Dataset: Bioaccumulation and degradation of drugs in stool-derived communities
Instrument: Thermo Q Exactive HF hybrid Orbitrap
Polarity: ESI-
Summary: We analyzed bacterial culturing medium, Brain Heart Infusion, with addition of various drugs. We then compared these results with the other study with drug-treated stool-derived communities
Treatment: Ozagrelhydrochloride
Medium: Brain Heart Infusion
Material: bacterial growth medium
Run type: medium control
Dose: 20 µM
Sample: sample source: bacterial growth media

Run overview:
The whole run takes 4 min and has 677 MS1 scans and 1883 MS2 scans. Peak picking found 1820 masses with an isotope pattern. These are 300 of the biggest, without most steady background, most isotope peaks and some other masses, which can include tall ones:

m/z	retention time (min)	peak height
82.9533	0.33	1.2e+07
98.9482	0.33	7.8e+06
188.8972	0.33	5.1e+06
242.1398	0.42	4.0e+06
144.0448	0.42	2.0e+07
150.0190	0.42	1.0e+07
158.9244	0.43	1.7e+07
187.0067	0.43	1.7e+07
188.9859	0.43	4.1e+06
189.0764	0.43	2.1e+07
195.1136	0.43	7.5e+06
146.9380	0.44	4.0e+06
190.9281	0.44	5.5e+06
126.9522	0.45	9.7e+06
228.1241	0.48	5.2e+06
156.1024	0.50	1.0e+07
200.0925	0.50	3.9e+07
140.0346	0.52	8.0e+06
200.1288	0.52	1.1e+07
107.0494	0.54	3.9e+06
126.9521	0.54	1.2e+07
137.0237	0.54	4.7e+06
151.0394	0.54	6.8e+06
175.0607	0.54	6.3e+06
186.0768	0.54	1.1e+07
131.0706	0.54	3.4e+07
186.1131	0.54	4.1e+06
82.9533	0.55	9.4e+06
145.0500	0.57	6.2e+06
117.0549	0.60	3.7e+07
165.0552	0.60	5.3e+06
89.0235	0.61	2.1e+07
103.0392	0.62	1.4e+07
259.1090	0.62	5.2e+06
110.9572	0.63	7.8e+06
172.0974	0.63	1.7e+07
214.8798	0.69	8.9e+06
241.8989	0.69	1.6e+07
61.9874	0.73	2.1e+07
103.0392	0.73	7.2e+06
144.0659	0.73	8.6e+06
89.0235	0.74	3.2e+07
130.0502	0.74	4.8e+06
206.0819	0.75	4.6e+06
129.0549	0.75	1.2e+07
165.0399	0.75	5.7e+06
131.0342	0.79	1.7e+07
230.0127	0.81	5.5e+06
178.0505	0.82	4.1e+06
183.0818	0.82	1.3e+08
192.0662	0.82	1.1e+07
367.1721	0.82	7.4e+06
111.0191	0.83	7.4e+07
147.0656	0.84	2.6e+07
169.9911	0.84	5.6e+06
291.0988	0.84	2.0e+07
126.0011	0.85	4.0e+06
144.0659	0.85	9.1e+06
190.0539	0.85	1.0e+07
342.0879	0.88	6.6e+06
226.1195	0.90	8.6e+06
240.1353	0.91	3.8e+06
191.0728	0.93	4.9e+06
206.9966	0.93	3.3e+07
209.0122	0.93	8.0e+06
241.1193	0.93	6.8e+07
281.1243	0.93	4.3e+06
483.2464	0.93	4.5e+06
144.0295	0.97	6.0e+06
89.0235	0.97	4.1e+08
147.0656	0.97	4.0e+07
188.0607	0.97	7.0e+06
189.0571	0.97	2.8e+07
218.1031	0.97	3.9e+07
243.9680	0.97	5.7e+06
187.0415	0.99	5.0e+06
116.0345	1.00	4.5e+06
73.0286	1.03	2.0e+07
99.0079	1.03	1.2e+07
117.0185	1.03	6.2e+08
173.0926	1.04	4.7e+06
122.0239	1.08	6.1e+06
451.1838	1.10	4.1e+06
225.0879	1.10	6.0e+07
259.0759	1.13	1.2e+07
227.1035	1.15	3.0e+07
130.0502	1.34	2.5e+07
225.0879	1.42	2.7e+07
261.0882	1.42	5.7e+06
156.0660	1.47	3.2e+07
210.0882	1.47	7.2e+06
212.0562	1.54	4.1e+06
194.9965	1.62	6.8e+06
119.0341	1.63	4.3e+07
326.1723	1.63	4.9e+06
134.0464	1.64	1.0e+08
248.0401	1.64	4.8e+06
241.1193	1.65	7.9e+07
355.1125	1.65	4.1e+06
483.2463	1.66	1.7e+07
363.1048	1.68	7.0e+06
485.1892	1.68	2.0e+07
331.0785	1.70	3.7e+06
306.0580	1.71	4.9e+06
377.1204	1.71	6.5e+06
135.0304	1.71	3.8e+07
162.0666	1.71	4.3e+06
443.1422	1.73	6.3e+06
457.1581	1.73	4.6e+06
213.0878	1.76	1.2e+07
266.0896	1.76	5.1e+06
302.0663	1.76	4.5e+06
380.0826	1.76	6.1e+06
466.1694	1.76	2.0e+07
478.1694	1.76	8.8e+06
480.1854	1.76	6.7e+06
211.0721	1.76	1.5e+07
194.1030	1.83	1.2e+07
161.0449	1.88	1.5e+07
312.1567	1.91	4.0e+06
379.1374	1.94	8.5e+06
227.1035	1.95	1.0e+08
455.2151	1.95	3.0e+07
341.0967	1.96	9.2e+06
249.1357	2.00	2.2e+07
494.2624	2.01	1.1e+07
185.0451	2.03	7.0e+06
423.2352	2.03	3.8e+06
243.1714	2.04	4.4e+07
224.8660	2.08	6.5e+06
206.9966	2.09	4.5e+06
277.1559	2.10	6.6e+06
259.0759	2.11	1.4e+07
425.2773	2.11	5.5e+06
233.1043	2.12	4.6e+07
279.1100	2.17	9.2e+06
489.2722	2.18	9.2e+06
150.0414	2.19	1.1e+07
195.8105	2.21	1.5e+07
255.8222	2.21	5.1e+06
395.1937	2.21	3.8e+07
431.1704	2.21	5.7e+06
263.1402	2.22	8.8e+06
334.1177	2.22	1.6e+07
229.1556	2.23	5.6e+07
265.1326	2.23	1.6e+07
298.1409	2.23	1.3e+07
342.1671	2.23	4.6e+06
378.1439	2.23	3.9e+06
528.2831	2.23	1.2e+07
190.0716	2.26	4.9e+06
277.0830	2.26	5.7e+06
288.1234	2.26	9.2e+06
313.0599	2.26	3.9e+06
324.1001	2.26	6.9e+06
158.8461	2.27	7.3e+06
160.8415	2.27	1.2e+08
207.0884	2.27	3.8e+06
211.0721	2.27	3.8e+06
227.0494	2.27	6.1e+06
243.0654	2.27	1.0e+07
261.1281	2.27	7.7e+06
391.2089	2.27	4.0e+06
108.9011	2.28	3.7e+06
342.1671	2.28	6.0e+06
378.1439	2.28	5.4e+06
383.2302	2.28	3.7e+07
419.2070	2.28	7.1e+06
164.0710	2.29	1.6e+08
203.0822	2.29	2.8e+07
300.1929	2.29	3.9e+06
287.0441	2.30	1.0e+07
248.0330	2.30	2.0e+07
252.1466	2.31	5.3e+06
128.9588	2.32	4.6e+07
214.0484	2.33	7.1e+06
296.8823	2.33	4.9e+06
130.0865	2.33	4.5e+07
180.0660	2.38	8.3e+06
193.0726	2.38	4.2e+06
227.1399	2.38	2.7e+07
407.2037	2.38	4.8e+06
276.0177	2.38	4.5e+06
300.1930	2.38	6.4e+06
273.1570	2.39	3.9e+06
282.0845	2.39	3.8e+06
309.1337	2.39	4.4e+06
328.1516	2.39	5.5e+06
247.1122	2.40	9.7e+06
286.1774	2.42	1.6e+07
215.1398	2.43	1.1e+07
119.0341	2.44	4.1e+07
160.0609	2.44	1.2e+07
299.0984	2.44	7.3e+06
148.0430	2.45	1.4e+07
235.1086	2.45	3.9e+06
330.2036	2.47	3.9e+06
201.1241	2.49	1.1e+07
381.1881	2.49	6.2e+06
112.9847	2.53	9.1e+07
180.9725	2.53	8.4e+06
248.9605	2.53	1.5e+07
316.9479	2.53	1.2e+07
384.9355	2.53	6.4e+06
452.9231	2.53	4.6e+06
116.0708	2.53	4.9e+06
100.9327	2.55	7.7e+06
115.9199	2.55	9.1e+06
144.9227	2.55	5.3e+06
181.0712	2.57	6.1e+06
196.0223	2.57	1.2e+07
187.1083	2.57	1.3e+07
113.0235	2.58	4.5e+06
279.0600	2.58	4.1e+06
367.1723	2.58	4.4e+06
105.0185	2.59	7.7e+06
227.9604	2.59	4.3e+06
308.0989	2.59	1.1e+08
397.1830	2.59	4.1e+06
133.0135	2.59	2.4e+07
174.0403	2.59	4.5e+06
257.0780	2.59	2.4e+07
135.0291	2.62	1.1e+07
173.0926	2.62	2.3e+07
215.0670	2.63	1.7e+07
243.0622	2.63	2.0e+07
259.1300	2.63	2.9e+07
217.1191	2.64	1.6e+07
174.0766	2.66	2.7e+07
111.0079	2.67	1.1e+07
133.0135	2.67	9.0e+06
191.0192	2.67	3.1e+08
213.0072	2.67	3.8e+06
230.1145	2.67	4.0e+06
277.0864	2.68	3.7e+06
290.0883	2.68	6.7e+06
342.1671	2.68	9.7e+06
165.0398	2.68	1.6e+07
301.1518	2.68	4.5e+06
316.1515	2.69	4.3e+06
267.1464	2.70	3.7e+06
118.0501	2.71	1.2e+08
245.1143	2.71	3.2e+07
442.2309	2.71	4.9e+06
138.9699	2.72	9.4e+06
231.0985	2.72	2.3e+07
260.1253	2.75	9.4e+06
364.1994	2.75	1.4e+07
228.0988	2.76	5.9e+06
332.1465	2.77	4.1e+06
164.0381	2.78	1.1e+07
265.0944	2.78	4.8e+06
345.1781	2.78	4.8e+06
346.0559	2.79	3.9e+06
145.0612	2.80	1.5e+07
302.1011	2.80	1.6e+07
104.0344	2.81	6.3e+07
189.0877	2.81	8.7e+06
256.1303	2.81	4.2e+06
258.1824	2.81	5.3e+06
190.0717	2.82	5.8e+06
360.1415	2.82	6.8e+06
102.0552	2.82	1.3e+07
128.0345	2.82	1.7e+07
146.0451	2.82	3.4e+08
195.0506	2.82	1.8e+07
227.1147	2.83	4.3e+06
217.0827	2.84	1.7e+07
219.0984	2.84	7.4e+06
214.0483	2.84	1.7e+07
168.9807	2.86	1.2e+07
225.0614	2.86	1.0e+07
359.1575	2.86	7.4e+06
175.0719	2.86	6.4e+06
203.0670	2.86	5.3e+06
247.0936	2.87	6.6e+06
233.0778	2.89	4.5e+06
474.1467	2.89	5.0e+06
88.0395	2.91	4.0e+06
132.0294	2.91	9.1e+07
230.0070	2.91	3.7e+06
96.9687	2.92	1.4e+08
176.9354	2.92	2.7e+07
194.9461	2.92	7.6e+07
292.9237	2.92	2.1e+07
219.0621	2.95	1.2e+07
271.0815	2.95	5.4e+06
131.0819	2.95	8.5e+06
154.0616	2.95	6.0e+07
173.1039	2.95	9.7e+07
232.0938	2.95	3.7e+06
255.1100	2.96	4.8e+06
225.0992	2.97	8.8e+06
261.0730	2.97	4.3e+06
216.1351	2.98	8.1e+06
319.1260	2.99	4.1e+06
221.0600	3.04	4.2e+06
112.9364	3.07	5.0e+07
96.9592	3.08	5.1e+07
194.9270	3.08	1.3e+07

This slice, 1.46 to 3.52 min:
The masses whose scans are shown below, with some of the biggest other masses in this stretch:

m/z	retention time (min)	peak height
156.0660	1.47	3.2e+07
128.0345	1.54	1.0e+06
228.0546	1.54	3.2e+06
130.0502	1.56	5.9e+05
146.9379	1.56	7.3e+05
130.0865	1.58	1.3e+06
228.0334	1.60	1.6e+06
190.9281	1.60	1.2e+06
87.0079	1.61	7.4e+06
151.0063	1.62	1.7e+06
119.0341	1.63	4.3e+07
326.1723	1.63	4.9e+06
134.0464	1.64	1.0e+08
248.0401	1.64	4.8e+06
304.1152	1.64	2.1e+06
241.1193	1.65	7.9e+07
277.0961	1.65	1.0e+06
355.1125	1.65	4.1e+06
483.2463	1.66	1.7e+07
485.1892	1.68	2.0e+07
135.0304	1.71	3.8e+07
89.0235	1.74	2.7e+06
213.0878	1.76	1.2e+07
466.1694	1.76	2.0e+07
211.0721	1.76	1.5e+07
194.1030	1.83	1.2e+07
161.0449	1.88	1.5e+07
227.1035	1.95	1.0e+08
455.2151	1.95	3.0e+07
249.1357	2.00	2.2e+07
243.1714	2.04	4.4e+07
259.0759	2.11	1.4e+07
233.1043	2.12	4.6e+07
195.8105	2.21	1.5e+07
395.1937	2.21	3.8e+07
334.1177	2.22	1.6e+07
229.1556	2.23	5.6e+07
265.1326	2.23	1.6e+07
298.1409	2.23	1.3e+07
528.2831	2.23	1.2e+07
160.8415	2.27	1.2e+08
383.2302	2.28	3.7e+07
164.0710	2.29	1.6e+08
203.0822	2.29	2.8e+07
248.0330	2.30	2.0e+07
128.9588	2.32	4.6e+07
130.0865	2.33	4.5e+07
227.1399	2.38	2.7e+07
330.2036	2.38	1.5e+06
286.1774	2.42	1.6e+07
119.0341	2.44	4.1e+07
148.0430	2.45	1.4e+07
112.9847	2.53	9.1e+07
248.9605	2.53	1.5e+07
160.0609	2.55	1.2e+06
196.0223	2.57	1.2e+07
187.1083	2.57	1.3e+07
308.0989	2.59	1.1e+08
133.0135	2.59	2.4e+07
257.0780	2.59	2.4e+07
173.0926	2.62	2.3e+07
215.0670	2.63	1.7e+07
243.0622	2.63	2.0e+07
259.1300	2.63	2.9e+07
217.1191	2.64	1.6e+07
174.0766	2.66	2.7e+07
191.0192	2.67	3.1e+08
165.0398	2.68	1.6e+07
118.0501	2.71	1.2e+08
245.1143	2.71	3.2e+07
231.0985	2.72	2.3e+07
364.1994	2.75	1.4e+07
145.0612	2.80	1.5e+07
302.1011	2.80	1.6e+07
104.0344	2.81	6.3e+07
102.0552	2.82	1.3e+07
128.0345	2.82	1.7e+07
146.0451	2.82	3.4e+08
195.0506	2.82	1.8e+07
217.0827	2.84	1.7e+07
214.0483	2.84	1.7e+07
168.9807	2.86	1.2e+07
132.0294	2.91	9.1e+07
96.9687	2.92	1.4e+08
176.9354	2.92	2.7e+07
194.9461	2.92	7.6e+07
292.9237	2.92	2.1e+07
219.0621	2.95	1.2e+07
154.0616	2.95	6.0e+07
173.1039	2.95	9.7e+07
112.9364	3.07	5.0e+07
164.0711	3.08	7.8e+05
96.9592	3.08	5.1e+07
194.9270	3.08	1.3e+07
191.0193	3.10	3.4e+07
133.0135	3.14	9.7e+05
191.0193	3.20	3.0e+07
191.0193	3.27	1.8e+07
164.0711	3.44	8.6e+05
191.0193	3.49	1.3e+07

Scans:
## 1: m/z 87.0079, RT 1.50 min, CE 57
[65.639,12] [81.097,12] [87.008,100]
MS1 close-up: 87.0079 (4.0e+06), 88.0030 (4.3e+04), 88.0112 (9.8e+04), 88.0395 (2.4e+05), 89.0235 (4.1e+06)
Tentative composition C3H3O3-. May be an in-source fragment.

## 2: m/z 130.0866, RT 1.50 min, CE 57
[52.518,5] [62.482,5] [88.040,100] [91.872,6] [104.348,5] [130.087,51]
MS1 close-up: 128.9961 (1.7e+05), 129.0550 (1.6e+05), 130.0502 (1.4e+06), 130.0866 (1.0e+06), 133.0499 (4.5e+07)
Likely formula C6H13NO2 ([M-H]-, ion C6H12NO2-). This scan alone may not settle the call. The spectrum may be mixed.

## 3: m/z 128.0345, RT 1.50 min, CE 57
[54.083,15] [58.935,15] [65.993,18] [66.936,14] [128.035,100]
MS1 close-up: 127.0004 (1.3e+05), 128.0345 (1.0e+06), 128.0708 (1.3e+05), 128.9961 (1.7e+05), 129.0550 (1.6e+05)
Tentative composition C5H6NO3-.

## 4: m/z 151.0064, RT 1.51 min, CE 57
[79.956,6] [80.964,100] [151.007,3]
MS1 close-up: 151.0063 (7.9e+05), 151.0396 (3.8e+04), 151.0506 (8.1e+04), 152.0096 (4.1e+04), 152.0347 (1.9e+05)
[M-H]- of C4H8O4S, probably 3-oxobutane-1-sulfonic acid, CC(=O)CCS(=O)(=O)O.
Ranked candidates for C4H8O4S [M-H]-:
- 3-oxobutane-1-sulfonic acid, CC(=O)CCS(=O)(=O)O 71%
- other 29%

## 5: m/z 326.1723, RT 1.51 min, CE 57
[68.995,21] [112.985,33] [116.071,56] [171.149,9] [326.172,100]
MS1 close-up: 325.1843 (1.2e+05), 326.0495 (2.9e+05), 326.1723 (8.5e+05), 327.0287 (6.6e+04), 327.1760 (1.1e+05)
Likely formula C15H25N3O5 ([M-H]-, ion C15H24N3O5-). This scan alone may not settle the call.
Ranked candidates for C15H25N3O5 [M-H]-:
- CC(C)C(NC(=O)C(NC(=O)C1CCC(=O)N1)C(C)C)C(=O)O (in silico) 17%
- other 83%

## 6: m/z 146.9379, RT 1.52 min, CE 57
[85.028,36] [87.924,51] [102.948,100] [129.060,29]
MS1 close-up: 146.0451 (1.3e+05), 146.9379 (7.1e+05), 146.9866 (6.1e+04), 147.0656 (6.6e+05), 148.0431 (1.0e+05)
Reads as inorganic or metal-containing ion. The spectrum may be mixed.

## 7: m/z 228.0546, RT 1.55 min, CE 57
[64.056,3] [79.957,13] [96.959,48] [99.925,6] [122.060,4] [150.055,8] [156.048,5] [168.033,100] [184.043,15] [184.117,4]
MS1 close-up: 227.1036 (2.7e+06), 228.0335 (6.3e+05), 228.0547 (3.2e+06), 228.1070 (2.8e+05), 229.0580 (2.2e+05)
Likely formula C4H11NO4S ([M+CH3COO]-, ion C6H14NO6S-). Likely class: Organic sulfuric acids and derivatives.
Ranked candidates for C4H11NO4S [M+CH3COO]-:
- [2-(dimethylamino)ethoxy]sulfonic acid, CN(C)CCOS(=O)(=O)O 10%
- (2-amino-2-methylpropyl) hydrogen sulfate, CC(C)(N)COS(=O)(=O)O 4%
- 2-(ethylamino)ethyl hydrogen sulfate, CCNCCOS(=O)(=O)O 3%
- other 83%

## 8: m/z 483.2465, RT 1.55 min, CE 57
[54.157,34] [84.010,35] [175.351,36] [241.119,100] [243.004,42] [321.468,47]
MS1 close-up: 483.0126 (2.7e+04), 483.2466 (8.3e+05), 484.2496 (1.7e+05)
Tentative composition C22H35N4O8-. This scan alone may not settle the call.

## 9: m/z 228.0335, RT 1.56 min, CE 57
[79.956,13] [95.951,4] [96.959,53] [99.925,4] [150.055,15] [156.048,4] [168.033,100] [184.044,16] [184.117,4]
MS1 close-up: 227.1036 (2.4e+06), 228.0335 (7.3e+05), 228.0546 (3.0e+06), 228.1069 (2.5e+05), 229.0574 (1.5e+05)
The ion is C9H10NO4S-. This scan alone may not settle the call. The spectrum may be mixed.

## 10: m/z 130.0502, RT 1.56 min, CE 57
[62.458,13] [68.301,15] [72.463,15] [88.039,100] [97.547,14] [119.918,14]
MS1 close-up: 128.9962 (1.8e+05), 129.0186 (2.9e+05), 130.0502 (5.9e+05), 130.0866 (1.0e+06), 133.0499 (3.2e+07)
Likely formula C5H9NO3 ([M-H]-, ion C5H8NO3-). This scan alone may not settle the call. The spectrum may be mixed.
Ranked candidates for C5H9NO3 [M-H]-:
- N-acetylalanine, CC(=O)NC(C)C(=O)O 37%
- 2-(1-hydroxyethenylamino)propanoic acid, C=C(O)NC(C)C(=O)O 13%
- N-Acetyl-beta-alanine, CC(=O)NCCC(=O)O 9%
- other 41%

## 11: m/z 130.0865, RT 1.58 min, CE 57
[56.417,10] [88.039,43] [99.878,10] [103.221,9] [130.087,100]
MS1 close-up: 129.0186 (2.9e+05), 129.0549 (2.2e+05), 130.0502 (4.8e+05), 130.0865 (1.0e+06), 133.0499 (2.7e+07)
Likely formula C6H13NO2 ([M-H]-, ion C6H12NO2-). This scan alone may not settle the call.
Ranked candidates for C6H13NO2 [M-H]-:
- Isoleucine, CCC(C)C(N)C(=O)O 27%
- other 73%

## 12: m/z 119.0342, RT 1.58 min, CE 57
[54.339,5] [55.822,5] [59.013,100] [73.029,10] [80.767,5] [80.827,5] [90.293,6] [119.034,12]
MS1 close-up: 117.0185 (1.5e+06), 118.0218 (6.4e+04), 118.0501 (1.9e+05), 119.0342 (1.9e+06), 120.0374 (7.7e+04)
The ion is C4H7O4-. This scan alone may not settle the call.

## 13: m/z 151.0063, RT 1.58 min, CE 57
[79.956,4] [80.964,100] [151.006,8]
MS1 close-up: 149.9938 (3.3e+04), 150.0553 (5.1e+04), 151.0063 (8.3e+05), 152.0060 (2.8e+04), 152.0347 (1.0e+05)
Likely formula C4H8O4S ([M-H]-, ion C4H7O4S-).
Ranked candidates for C4H8O4S [M-H]-:
- C=C(CO)CS(=O)(=O)O (in silico) 10%
- 3-oxobutane-1-sulfonic acid, CC(=O)CCS(=O)(=O)O 7%
- other 83%

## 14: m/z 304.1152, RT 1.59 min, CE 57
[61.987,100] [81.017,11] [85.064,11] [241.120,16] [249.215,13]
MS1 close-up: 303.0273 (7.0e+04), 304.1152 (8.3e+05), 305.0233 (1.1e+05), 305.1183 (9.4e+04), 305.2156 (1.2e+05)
Tentative composition C11H18N3O7-. This scan alone may not settle the call.

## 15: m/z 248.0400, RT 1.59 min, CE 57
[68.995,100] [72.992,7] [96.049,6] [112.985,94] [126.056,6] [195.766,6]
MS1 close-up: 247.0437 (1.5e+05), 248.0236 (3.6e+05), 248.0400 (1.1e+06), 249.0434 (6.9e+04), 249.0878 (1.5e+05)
Tentatively Adenine, Nc1nc[nH]c2ncnc1-2 (C5H5N5, [M+CF3COO]-). Another ion of the same compound would help confirm this.

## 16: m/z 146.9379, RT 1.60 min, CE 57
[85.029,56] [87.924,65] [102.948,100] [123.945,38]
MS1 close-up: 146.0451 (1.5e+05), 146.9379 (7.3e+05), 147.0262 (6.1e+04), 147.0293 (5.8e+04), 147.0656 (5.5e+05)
Reads as inorganic or metal-containing ion.

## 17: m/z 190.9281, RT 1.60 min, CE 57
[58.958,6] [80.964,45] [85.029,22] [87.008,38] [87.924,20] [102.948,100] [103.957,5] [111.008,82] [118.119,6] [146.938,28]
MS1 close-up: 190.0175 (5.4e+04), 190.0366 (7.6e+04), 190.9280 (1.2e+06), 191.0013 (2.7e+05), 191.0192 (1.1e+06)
Reads as inorganic or metal-containing ion. The spectrum may be mixed.

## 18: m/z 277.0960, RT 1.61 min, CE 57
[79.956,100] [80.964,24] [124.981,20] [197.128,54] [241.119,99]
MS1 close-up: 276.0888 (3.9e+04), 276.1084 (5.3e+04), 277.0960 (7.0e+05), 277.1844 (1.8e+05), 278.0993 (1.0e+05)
Likely formula C11H18N2O4 ([M+Cl]-, ion C11H18ClN2O4-). Likely class: Carboxylic acids and derivatives. Another ion of the same compound would help confirm this.

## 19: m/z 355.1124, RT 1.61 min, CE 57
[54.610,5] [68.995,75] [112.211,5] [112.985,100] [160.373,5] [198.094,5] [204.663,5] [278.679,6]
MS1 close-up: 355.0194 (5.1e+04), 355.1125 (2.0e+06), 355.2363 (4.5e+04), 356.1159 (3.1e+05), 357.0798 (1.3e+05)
Elutes with scan 18, and the two masses fit one molecule, C11H18N2O4, as [M+Cl]- there and [M+CF3COO]- here. The ion is then C13H18F3N2O6-.

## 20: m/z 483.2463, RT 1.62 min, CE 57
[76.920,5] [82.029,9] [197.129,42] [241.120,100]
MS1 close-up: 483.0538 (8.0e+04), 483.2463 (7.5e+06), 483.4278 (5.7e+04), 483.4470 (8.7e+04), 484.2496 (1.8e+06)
Appears at about the same time as scan 18, and the two masses fit one molecule, C11H18N2O4, as [M+Cl]- there and [2M-H]- here. That would make the ion C22H35N4O8-.

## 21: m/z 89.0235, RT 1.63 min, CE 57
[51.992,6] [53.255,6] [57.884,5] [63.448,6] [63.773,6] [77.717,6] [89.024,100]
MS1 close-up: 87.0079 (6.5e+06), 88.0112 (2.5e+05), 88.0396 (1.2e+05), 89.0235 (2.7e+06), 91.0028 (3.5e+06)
Tentative composition C3H5O3-. May be an in-source fragment.

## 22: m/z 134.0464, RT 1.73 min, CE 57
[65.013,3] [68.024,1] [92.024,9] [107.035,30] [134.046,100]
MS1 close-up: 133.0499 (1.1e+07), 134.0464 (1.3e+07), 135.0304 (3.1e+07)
Elutes with scan 15, and the two masses fit one molecule, C5H5N5, as [M+CF3COO]- there and [M-H]- here. Tentatively Adenine, Nc1nc[nH]c2ncnc1-2 (C5H5N5, [M-H]-). This scan alone may not settle the call.
Ranked candidates for C5H5N5 [M-H]-:
- Adenine, Nc1nc[nH]c2ncnc1-2 61%
- other 39%

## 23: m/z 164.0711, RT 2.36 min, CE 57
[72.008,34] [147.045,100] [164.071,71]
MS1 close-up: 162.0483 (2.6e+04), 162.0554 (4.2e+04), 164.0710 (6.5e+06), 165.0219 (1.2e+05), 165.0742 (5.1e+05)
Likely formula C9H11NO2 ([M-H]-, ion C9H10NO2-).

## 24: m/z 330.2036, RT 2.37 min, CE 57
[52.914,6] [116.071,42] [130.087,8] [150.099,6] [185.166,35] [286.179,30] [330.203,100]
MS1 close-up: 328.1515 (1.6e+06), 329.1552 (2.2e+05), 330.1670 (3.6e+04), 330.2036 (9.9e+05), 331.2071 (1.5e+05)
Likely formula C15H29N3O5 ([M-H]-, ion C15H28N3O5-).
Ranked candidates for C15H29N3O5 [M-H]-:
- Thr-Leu-Val, CC(C)CC(NC(=O)C(N)C(C)O)C(=O)NC(C(=O)O)C(C)C 15%
- Thr-Ile-Val, CCC(C)C(NC(=O)C(N)C(C)O)C(=O)NC(C(=O)O)C(C)C 13%
- other 72%

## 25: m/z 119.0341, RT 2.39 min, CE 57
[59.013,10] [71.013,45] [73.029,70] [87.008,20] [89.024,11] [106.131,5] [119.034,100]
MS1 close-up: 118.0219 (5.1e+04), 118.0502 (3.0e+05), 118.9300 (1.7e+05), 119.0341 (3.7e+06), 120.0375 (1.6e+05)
The ion is C4H7O4-.

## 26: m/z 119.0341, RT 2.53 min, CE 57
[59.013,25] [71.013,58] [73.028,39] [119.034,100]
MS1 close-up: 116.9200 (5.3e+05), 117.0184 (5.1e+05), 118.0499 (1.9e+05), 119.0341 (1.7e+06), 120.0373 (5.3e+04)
The ion is C4H7O4-.

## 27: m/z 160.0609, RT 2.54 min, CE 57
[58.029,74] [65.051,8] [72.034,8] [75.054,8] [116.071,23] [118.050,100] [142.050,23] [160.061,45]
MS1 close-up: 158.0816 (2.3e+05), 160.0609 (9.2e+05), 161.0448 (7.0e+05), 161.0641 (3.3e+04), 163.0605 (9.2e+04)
Likely formula C6H11NO4 ([M-H]-, ion C6H10NO4-). Likely class: Carboxylic acids and derivatives.
Ranked candidates for C6H11NO4 [M-H]-:
- 2-acetamido-4-hydroxybutanoic acid, CC(=O)NC(CCO)C(=O)O 25%
- other 75%

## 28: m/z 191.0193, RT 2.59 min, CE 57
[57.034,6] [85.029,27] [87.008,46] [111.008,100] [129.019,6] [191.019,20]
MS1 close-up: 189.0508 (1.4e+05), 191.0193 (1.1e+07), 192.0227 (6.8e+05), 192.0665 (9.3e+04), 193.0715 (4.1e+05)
[M-H]- of Citric acid (C6H8O7); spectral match. C(=O)(O)C(O)(CC(=O)O)CC(=O)O

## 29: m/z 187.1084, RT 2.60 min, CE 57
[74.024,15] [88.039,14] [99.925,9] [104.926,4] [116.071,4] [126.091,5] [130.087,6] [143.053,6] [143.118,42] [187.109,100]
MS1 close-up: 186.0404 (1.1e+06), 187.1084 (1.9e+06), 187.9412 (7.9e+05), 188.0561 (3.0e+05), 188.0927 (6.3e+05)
The ion is C8H15N2O3-. Likely class: Carboxylic acids and derivatives.

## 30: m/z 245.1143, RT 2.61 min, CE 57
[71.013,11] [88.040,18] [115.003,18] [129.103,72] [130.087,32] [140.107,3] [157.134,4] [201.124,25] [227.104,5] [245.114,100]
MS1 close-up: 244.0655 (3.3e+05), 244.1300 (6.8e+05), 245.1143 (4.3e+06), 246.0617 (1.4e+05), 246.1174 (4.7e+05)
The ion is C10H17N2O5-. Likely class: Carboxylic acids and derivatives.

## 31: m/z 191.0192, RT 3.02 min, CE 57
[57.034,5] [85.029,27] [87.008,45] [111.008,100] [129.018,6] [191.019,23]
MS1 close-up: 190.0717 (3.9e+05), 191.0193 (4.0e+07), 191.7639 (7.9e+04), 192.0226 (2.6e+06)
C6H8O7, seen as [M-H]-. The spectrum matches Citric acid, O=C(O)CC(O)(CC(=O)O)C(=O)O (MSI level 2). Isomers are not excluded.

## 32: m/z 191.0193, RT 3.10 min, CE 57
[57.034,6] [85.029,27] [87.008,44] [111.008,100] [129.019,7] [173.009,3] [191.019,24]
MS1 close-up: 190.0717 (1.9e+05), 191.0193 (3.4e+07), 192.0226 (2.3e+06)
Putatively Citric acid (C6H8O7, [M-H]-): O=C(O)CC(O)(CC(=O)O)C(=O)O Stereochemistry is not determined. Compound class: Organic acids and derivatives > Carboxylic acids and derivatives.

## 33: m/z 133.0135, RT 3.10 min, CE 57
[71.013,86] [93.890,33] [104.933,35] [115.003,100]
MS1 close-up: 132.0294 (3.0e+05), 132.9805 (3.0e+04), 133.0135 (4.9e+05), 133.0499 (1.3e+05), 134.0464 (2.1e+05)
The ion is C4H5O5-.

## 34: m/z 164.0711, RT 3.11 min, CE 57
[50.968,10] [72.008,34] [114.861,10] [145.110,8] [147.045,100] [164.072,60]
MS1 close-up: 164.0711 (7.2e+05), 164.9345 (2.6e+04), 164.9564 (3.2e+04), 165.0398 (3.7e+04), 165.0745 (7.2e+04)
Likely formula C9H11NO2 ([M-H]-, ion C9H10NO2-).
Ranked candidates for C9H11NO2 [M-H]-:
- Phenylalanine, NC(Cc1ccccc1)C(=O)O 39%
- other 61%

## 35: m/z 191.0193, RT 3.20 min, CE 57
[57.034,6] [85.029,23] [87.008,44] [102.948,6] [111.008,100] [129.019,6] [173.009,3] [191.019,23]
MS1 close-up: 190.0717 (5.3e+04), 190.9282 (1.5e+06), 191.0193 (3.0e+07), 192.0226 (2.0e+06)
Citric acid, C6H8O7, [M-H]-, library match (level 2). SMILES O=C(O)CC(O)(CC(=O)O)C(=O)O. (Carboxylic acids and derivatives)

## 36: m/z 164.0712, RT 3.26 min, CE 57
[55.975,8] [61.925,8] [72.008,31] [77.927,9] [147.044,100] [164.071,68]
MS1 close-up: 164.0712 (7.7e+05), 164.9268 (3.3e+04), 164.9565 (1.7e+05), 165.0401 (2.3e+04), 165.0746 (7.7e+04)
Likely formula C9H11NO2 ([M-H]-, ion C9H10NO2-).
Ranked candidates for C9H11NO2 [M-H]-:
- Phenylalanine, NC(Cc1ccccc1)C(=O)O 36%
- other 64%

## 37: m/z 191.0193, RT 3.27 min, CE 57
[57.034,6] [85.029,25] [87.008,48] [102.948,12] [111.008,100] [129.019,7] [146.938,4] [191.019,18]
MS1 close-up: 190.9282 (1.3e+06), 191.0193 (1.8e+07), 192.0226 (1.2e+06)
[M-H]- of Citric acid (C6H8O7); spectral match. O=C(O)CC(O)(CC(=O)O)C(=O)O

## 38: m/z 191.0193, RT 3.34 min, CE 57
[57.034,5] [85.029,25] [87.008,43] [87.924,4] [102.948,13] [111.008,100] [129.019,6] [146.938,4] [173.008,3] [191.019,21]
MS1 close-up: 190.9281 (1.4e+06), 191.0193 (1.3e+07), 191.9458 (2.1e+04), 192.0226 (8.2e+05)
[M-H]- of Citric acid (C6H8O7); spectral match. C(O)(CC(=O)O)(CC(=O)O)C(=O)O. Compound class: Organic acids and derivatives / Carboxylic acids and derivatives.

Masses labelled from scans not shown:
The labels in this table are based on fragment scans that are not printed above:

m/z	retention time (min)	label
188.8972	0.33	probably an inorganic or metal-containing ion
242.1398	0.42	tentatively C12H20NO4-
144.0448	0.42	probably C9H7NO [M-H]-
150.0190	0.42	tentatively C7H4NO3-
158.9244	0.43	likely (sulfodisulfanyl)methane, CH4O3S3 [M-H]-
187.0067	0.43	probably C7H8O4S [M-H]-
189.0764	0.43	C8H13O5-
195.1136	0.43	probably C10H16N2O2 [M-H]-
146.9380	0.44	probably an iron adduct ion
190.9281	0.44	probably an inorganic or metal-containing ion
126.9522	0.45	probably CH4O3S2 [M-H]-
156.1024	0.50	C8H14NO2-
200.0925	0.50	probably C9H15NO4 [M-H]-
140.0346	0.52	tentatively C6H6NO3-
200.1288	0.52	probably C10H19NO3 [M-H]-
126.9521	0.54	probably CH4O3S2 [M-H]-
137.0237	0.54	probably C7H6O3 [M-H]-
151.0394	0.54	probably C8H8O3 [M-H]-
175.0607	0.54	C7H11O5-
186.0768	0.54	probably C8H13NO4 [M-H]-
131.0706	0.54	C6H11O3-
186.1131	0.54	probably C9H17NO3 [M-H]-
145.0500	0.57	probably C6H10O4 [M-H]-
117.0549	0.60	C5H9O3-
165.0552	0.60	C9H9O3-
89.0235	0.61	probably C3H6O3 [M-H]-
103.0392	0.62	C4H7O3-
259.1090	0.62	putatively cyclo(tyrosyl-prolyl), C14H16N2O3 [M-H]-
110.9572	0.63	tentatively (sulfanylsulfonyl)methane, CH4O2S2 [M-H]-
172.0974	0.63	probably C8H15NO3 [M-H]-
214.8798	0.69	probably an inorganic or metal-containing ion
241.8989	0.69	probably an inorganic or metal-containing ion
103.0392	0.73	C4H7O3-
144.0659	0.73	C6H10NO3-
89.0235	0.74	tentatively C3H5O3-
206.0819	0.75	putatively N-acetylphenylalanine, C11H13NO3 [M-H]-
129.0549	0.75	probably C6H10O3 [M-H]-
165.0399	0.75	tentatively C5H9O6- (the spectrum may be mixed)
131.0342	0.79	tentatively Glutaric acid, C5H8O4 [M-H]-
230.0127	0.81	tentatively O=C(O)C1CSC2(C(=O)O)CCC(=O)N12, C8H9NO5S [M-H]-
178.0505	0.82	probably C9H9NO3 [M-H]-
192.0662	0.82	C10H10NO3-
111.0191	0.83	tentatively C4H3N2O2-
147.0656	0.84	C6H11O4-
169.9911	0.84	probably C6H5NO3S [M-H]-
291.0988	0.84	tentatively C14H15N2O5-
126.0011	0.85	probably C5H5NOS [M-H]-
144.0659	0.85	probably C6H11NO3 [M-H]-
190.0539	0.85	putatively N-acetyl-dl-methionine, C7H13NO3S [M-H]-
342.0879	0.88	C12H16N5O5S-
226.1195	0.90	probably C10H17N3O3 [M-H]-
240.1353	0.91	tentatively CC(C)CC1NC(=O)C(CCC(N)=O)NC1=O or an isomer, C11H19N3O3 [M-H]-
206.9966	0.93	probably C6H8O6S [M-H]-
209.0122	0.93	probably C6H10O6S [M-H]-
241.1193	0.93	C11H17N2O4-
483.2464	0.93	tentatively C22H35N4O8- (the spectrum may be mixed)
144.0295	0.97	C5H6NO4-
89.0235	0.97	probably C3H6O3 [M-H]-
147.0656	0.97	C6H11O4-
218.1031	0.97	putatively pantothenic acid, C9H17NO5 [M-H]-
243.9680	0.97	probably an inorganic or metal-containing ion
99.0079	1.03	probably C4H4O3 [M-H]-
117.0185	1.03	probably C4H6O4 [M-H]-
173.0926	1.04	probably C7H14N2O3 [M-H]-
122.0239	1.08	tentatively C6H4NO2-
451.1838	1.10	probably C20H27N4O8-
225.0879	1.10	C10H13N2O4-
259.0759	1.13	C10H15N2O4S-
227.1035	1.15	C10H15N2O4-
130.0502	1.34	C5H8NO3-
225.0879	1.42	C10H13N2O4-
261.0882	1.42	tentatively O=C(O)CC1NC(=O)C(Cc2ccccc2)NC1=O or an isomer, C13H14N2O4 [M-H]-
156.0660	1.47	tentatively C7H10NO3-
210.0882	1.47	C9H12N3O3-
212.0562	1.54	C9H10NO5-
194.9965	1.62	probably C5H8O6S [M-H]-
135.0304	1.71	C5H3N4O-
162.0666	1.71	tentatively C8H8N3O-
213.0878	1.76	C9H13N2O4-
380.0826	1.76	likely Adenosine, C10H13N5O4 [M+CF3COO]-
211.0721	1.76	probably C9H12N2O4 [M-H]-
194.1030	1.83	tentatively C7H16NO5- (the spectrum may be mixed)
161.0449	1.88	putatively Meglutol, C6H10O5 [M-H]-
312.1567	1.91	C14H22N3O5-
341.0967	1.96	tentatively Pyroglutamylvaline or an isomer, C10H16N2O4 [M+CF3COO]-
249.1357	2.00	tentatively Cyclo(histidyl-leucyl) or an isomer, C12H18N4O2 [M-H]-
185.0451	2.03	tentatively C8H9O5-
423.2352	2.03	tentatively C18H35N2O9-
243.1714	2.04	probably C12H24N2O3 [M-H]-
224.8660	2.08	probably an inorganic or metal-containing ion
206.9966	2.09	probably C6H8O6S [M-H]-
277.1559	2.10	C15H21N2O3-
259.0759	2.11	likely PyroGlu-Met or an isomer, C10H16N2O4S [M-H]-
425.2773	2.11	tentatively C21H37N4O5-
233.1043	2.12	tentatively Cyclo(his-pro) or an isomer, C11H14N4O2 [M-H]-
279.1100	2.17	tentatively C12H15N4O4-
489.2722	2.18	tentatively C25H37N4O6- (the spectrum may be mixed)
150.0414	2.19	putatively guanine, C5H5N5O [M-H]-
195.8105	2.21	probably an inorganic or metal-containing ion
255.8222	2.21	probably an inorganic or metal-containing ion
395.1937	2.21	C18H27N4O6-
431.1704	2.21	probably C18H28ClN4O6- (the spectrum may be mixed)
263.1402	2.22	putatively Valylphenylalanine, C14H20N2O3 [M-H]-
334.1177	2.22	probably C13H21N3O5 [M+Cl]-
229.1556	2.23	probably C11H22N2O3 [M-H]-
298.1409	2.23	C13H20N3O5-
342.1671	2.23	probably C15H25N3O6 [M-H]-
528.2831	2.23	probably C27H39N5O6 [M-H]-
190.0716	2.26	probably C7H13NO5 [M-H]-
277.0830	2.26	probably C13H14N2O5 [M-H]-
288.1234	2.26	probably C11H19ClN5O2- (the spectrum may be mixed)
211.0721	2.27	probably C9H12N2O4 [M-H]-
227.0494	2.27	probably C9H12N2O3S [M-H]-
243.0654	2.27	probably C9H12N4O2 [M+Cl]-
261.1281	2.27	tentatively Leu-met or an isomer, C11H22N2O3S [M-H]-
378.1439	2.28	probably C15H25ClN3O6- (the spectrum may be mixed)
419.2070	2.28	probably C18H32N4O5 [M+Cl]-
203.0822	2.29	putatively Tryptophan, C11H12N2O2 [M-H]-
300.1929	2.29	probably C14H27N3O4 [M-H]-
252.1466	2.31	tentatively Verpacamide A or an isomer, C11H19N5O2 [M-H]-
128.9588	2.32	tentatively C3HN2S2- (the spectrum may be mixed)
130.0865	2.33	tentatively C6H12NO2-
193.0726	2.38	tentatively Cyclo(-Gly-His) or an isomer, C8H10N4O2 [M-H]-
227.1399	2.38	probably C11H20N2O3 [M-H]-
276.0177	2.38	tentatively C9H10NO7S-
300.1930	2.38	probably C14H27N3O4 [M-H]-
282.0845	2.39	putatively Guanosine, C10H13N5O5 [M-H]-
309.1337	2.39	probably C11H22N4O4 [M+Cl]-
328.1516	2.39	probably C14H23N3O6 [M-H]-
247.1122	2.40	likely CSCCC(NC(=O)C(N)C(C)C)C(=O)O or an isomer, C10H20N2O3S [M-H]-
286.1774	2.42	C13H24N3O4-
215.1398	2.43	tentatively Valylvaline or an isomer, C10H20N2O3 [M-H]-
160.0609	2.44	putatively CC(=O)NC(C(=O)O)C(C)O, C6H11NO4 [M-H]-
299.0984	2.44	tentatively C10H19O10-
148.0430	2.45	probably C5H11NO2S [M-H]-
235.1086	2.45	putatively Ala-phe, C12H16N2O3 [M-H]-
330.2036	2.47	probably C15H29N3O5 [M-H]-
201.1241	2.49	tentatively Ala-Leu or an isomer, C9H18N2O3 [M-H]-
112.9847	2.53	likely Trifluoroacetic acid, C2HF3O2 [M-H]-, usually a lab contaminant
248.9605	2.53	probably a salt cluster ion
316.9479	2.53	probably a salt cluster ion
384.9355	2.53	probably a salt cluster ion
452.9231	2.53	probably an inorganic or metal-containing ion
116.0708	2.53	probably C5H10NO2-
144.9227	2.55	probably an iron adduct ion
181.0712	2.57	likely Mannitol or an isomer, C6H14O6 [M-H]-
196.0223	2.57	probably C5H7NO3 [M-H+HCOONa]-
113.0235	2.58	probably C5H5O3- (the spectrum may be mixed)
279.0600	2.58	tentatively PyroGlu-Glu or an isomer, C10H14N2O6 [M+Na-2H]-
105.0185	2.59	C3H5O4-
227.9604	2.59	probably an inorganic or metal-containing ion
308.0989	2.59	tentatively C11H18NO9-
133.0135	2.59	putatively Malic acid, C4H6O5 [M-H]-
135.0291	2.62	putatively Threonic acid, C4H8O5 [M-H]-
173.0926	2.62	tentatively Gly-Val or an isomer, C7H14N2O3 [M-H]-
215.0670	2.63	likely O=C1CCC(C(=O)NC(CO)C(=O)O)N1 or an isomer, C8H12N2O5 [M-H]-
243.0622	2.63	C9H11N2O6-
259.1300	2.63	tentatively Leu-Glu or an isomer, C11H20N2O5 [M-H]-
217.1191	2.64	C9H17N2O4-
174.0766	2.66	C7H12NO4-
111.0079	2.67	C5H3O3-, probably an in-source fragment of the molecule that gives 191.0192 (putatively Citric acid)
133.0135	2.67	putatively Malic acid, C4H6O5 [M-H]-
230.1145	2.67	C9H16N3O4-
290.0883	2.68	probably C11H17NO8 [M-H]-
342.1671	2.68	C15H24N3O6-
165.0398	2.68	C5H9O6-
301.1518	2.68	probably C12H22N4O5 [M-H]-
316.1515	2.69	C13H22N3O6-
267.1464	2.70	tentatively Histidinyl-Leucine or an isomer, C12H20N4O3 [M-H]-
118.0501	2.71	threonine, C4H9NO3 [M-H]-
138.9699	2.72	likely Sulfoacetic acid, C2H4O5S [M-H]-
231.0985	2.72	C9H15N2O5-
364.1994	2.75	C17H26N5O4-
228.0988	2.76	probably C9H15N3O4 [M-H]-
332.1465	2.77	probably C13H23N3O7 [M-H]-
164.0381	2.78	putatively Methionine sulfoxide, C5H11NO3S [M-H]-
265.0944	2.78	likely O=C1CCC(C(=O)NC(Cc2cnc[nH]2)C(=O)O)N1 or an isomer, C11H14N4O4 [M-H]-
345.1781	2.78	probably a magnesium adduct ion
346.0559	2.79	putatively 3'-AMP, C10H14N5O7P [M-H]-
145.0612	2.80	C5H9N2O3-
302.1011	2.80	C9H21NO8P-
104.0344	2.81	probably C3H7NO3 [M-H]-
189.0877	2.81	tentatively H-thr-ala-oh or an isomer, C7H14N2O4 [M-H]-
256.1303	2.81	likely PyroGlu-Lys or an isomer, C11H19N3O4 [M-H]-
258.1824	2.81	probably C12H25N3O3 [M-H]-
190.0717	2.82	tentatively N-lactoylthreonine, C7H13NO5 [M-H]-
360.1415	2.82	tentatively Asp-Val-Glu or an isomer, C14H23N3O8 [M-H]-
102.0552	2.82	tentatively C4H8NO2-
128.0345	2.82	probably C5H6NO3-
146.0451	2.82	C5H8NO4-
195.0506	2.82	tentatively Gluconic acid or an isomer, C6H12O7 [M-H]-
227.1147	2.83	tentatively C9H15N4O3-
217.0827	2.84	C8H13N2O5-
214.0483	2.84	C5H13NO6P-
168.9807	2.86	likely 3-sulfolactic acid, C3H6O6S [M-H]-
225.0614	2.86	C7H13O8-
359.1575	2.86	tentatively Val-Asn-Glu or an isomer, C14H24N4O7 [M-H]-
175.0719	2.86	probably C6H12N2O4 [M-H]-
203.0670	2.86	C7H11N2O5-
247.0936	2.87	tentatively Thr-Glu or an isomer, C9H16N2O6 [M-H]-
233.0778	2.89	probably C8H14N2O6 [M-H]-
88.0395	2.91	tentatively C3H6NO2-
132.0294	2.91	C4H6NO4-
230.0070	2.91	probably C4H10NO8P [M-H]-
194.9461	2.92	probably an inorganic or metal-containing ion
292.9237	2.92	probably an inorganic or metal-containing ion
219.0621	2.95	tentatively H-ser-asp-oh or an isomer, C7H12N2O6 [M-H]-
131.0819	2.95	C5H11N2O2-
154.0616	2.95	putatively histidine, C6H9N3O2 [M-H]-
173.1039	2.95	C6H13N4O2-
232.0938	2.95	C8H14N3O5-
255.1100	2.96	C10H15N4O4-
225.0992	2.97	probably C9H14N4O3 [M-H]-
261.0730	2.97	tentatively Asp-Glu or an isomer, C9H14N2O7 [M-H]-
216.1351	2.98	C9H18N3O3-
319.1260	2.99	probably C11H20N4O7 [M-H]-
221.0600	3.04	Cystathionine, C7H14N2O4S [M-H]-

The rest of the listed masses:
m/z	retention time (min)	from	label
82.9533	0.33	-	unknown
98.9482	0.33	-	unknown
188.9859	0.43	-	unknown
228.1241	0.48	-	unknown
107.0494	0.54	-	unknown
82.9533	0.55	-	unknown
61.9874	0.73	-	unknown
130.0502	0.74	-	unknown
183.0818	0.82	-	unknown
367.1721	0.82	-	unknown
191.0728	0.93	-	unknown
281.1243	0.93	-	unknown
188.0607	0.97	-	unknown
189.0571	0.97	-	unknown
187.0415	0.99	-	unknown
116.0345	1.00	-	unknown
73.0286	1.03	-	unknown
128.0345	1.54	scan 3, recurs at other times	tentatively C5H6NO3- (perhaps background, or a peak's tail)
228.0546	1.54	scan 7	probably C4H11NO4S [M+CH3COO]-
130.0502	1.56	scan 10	probably C5H9NO3 [M-H]- (the spectrum may be mixed)
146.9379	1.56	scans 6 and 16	probably an inorganic or metal-containing ion
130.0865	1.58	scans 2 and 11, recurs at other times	probably C6H13NO2 [M-H]- (the spectrum may be mixed) (perhaps background, or a peak's tail)
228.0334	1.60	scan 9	probably C9H10NO4S- (the spectrum may be mixed)
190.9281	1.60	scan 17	probably an inorganic or metal-containing ion
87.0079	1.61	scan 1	tentatively C3H3O3-
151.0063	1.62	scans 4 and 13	likely 3-oxobutane-1-sulfonic acid, C4H8O4S [M-H]-
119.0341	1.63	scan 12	probably C4H7O4-
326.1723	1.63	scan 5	probably C15H25N3O5 [M-H]-
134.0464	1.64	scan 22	tentatively Adenine, C5H5N5 [M-H]-
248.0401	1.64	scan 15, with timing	probably [M+CF3COO]- of the molecule that gives 134.0464 (tentatively Adenine)
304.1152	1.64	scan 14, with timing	probably [M+NO3]- of the molecule that gives 355.1125 (C11H18N2O4)
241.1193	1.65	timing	probably [M-H]- of the molecule that gives 355.1125 (C11H18N2O4)
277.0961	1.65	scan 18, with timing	probably [M+Cl]- of the molecule that gives 355.1125 (C11H18N2O4)
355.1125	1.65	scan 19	probably C11H18N2O4 [M+CF3COO]-
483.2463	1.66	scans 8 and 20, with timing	probably [2M-H]- of the molecule that gives 355.1125 (C11H18N2O4)
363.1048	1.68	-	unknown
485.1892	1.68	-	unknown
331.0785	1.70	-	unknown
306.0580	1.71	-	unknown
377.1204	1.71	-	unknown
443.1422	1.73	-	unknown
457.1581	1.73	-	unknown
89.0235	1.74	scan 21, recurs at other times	tentatively C3H5O3- (perhaps background, or a peak's tail)
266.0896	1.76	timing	probably [M-H]- of the molecule that gives 380.0826 (likely Adenosine)
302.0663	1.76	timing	probably [M+Cl]- of the molecule that gives 380.0826 (likely Adenosine)
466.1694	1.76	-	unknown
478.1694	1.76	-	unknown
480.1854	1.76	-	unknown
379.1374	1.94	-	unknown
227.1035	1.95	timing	probably [M-H]- of the molecule that gives 341.0967 (tentatively Pyroglutamylvaline or an isomer)
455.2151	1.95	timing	probably [2M-H]- of the molecule that gives 341.0967 (tentatively Pyroglutamylvaline or an isomer)
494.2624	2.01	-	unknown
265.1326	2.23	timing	probably [M+Cl]- of the molecule that gives 229.1556 (C11H22N2O3)
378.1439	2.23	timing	probably [M+Cl]- of the molecule that gives 342.1671 (C15H25N3O6)
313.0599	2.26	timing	probably [M+Cl]- of the molecule that gives 277.0830 (C13H14N2O5)
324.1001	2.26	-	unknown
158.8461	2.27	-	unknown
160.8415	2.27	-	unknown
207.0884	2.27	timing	probably [M-H]- of the molecule that gives 243.0654 (C9H12N4O2)
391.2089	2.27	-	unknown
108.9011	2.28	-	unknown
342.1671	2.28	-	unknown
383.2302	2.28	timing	probably [M-H]- of the molecule that gives 419.2070 (C18H32N4O5)
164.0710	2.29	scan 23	probably C9H11NO2 [M-H]-
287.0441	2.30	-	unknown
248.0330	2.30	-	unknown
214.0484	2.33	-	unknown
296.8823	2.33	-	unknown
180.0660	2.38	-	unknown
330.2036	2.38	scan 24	probably C15H29N3O5 [M-H]-
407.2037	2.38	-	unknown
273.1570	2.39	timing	probably [M-H]- of the molecule that gives 309.1337 (C11H22N4O4)
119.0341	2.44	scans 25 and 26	C4H7O4-
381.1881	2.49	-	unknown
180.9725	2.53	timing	probably [M-H+HCOONa]- of the molecule that gives 112.9847 (likely Trifluoroacetic acid), usually a lab contaminant
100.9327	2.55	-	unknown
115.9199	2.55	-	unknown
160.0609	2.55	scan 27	probably C6H11NO4 [M-H]-
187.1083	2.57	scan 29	C8H15N2O3-
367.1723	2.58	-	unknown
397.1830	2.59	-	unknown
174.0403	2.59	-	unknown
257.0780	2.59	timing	probably [M-H]- of the molecule that gives 279.0600 (tentatively PyroGlu-Glu or an isomer)
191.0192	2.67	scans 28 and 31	putatively Citric acid, C6H8O7 [M-H]-
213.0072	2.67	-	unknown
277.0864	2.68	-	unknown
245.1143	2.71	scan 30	C10H17N2O5-
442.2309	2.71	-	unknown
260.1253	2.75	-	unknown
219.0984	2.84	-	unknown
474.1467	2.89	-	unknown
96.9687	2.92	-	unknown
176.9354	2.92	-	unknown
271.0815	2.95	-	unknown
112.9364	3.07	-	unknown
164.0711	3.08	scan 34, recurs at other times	probably C9H11NO2 [M-H]- (perhaps background, or a peak's tail)
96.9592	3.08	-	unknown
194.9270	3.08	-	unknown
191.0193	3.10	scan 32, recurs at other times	putatively Citric acid, C6H8O7 [M-H]- (perhaps background, or a peak's tail)
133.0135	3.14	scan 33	C4H5O5-
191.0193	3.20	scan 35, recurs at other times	putatively Citric acid, C6H8O7 [M-H]- (perhaps background, or a peak's tail)
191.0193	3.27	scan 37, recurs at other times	putatively Citric acid, C6H8O7 [M-H]- (perhaps background, or a peak's tail)
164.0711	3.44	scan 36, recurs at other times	probably C9H11NO2 [M-H]- (perhaps background, or a peak's tail)
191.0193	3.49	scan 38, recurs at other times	putatively Citric acid, C6H8O7 [M-H]- (perhaps background, or a peak's tail)

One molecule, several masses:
- At 1.64 min, 2 masses probably come from one molecule, tentatively Adenine (C5H5N5): 134.0464 [M-H]- and 248.0401 [M+CF3COO]-.
- At 1.65 min, 5 masses probably come from one molecule, C11H18N2O4: 355.1125 [M+CF3COO]-, 241.1193 [M-H]-, 277.0961 [M+Cl]-, 304.1152 [M+NO3]- and 483.2463 [2M-H]-.
- At 1.76 min, 3 masses probably come from one molecule, likely Adenosine (C10H13N5O4): 380.0826 [M+CF3COO]-, 266.0896 [M-H]- and 302.0663 [M+Cl]-.
- At 1.96 min, 3 masses probably come from one molecule, tentatively Pyroglutamylvaline or an isomer (C10H16N2O4): 341.0967 [M+CF3COO]-, 227.1035 [M-H]- and 455.2151 [2M-H]-.
- At 2.23 min, 2 masses probably come from one molecule, C11H22N2O3: 229.1556 [M-H]- and 265.1326 [M+Cl]-.
- At 2.23 min, 2 masses probably come from one molecule, C15H25N3O6: 342.1671 [M-H]- and 378.1439 [M+Cl]-.
- At 2.26 min, 2 masses probably come from one molecule, C13H14N2O5: 277.0830 [M-H]- and 313.0599 [M+Cl]-.
- At 2.27 min, 2 masses probably come from one molecule, C9H12N4O2: 243.0654 [M+Cl]- and 207.0884 [M-H]-.
- At 2.28 min, 2 masses probably come from one molecule, C18H32N4O5: 419.2070 [M+Cl]- and 383.2302 [M-H]-.
- At 2.39 min, 2 masses probably come from one molecule, C11H22N4O4: 309.1337 [M+Cl]- and 273.1570 [M-H]-.
- At 2.53 min, 2 masses probably come from one molecule, likely Trifluoroacetic acid (C2HF3O2), usually a lab contaminant: 112.9847 [M-H]- and 180.9725 [M-H+HCOONa]-.
- At 2.58 min, 2 masses probably come from one molecule, tentatively PyroGlu-Glu or an isomer (C10H14N2O6): 279.0600 [M+Na-2H]- and 257.0780 [M-H]-.
- At 2.67 min, 2 masses probably come from one molecule, putatively Citric acid (C6H8O7): 191.0192 [M-H]- and 111.0079 fragment.